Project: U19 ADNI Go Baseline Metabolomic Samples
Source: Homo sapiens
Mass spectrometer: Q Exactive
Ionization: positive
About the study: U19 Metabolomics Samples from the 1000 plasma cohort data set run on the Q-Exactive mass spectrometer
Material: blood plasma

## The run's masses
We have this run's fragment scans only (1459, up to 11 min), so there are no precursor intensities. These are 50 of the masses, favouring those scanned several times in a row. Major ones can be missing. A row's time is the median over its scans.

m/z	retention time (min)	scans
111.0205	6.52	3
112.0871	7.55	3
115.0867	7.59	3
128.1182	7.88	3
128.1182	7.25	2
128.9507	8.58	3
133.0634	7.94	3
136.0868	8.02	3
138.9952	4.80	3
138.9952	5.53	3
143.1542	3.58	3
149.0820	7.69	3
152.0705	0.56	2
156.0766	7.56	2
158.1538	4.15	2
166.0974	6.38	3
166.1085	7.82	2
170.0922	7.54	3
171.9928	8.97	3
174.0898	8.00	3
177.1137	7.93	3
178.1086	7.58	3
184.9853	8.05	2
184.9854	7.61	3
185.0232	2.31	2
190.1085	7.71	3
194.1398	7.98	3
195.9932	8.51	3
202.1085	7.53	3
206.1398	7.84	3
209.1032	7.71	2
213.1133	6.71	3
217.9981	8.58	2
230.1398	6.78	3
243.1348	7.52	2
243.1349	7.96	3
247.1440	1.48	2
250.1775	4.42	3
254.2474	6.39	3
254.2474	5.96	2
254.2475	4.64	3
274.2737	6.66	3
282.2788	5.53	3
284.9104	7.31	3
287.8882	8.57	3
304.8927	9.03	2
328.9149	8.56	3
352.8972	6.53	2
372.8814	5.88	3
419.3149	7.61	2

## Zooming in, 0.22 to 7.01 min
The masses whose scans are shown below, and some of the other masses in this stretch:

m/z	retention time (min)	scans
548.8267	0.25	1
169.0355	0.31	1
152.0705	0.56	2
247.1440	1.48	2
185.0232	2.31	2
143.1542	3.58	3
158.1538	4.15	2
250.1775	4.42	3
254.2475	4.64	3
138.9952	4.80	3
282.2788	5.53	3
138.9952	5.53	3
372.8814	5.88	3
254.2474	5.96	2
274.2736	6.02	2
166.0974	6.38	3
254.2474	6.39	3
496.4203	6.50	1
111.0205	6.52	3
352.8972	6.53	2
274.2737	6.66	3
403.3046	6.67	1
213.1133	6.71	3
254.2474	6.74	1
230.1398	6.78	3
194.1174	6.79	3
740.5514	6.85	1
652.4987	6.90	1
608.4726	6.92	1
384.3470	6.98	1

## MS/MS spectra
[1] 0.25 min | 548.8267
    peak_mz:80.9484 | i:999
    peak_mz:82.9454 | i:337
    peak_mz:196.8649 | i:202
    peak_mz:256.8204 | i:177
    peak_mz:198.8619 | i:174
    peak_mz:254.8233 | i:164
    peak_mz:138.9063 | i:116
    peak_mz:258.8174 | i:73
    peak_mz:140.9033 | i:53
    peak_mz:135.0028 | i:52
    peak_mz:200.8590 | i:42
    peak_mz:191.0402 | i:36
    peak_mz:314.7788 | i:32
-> Reads as inorganic or metal-containing ion. (p = 0.80)

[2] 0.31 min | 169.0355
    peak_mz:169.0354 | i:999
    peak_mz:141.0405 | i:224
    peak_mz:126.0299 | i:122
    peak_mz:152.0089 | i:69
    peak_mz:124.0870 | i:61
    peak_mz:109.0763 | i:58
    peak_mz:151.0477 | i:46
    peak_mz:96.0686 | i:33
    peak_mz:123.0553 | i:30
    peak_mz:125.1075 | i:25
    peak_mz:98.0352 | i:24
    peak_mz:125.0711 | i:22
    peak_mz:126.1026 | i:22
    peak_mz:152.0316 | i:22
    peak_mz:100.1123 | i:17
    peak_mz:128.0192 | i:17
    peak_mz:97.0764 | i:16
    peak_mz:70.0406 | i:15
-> Likely Uric acid, O=c1[nH]c(=O)c2[nH]c(O)nc2[nH]1 (C5H4N4O3, [M+H]+). (p = 0.78).
Ranked candidates for C5H4N4O3 [M+H]+: Uric acid, O=c1[nH]c(=O)c2[nH]c(O)nc2[nH]1, p=0.78; 2,4-dihydro-1H-pyrazolo[4,3-d]pyrimidine-3,5,7-trione, O=c1[nH]c(=O)c2[nH][nH]c(=O)c2[nH]1, p=0.05; other, p=0.17

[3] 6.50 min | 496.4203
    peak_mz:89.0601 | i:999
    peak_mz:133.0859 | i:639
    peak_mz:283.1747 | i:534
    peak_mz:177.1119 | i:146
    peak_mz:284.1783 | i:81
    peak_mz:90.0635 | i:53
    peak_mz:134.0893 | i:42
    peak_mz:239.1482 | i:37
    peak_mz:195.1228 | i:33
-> Likely formula C26H54O7 ([M+NH4]+, ion C26H58NO7+). (p = 0.91)

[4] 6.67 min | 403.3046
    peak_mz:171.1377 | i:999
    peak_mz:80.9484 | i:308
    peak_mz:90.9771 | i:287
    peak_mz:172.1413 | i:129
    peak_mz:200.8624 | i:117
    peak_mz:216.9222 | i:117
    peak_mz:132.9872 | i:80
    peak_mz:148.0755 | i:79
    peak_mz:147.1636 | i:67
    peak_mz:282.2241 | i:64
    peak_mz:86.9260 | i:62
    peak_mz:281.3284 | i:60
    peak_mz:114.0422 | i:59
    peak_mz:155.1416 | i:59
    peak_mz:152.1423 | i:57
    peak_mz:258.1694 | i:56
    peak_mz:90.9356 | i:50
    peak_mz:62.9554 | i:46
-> [M+H]+ of C22H42O6; a weak lead is Triethylene glycol bis(2-ethylhexanoate), CCCCC(CC)C(=O)OCCOCCOCCOC(=O)C(CC)CCCC or something close to it. (p = 0.51).
Ranked candidates for C22H42O6 [M+H]+: Triethylene glycol bis(2-ethylhexanoate), CCCCC(CC)C(=O)OCCOCCOCCOC(=O)C(CC)CCCC, p=0.16; other, p=0.84

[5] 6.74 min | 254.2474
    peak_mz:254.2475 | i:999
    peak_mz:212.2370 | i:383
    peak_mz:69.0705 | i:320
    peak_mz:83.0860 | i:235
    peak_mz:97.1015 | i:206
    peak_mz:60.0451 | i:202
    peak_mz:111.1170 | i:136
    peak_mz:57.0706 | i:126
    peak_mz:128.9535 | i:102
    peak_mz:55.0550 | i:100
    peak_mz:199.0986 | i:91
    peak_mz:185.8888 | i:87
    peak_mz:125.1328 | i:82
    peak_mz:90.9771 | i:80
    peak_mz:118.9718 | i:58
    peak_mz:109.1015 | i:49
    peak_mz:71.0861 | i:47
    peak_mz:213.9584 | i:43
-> Composition C16H32NO+; not identified further. (p = 1.00).
Ranked candidates: N-[(Z)-tetradec-9-enyl]acetamide, CCCCC=CCCCCCCCCNC(C)=O as [M+H]+, p=0.12; N-(3-hydroxytetradecan-2-yl)acetamide, CCCCCCCCCCCC(O)C(C)NC(C)=O as [M+H-H2O]+, p=0.07; other, p=0.81

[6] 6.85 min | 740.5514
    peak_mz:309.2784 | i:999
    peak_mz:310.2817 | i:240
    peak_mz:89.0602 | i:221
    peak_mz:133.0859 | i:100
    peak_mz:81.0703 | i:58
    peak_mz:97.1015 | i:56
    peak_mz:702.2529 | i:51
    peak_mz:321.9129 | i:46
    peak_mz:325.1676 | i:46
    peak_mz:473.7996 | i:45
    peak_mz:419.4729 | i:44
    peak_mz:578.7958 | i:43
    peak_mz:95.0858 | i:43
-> Likely formula C38H74O12 ([M+NH4]+, ion C38H78NO12+). (p = 0.98). Likely class: Fatty Acyls.
Ranked candidates for C38H74O12 [M+NH4]+: CCCCCCCCC=CCCCCCCCC(=O)OCCOCCOCCOCCOCCOCCOCCOCCOCCOCCO (in silico), p=0.22; other, p=0.78

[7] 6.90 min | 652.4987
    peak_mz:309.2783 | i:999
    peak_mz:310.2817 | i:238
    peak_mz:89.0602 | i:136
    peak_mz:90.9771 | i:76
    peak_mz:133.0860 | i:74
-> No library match. Candidate ion formulas, none certain: C34H70NO10+ 0.25. Fragments with one fitting formula: 133.0860 C6H13O3+, 89.0602 C4H9O2+.

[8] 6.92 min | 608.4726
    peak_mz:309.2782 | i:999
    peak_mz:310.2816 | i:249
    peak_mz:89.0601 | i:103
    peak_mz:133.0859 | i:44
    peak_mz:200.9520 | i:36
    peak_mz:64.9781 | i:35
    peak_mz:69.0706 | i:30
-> Likely formula C32H62O9 ([M+NH4]+, ion C32H66NO9+). (p = 0.99).
Ranked candidates for C32H62O9 [M+NH4]+: CCCCCCCCC=CCCCCCCCC(=O)OCCOCCOCCOCCOCCOCCOCCO (in silico), p=0.17; other, p=0.83

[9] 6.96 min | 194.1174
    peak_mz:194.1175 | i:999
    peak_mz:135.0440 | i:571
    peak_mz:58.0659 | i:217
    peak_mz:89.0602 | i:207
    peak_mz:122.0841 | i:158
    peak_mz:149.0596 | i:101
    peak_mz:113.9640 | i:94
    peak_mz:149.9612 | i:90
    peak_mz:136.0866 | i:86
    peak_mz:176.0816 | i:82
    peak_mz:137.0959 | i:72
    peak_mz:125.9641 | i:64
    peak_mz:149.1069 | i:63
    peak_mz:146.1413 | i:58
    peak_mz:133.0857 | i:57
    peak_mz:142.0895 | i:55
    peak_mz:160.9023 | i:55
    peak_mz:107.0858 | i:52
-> Likely formula C11H15NO2 ([M+H]+, ion C11H16NO2+). (p = 0.97).
Ranked candidates for C11H15NO2 [M+H]+: 1,3-Benzodioxolylbutanamine, CCC(N)Cc1ccc2c(c1)OCO2, p=0.08; CNC(C)Cc1cccc(C(=O)O)c1 (in silico), p=0.03; other, p=0.89

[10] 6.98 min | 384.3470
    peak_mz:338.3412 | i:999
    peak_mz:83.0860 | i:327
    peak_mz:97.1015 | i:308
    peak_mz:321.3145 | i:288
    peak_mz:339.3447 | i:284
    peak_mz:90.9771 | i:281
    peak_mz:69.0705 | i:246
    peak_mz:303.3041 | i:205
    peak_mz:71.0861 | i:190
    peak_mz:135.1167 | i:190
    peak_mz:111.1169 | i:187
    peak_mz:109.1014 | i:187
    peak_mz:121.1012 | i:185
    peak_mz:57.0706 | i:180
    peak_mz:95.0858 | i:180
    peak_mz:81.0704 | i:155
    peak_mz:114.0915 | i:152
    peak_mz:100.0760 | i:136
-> Likely formula C23H45NO3 ([M+H]+, ion C23H46NO3+). (p = 0.94).
Ranked candidates for C23H45NO3 [M+H]+: 23-amino-23-oxotricosanoic acid, NC(=O)CCCCCCCCCCCCCCCCCCCCCC(=O)O, p=0.14; other, p=0.86

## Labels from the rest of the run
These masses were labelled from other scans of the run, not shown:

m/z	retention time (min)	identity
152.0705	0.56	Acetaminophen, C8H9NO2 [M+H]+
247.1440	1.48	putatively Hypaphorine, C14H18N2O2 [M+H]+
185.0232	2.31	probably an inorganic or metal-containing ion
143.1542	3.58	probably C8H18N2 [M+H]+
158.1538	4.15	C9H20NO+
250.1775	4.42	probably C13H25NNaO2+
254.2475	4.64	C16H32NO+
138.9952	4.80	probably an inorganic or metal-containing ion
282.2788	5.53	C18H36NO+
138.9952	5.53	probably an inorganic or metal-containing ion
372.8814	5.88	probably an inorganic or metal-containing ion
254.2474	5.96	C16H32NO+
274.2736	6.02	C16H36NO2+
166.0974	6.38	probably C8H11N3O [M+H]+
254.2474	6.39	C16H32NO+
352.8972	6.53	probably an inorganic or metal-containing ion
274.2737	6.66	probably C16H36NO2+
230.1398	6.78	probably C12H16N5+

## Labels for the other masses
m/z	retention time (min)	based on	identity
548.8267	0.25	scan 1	probably an inorganic or metal-containing ion
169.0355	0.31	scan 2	likely Uric acid, C5H4N4O3 [M+H]+
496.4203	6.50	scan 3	probably C26H54O7 [M+NH4]+, in a PEG-type series, so probably a contaminant
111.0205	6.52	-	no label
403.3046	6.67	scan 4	tentatively Triethylene glycol bis(2-ethylhexanoate) or an isomer, C22H42O6 [M+H]+, usually a lab contaminant
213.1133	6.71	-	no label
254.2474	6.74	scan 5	C16H32NO+
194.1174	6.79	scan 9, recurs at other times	probably C11H15NO2 [M+H]+ (perhaps background, or a peak's tail)
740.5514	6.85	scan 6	probably C38H74O12 [M+NH4]+
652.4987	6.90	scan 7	no label
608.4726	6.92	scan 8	probably C32H62O9 [M+NH4]+
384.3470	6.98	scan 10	probably C23H45NO3 [M+H]+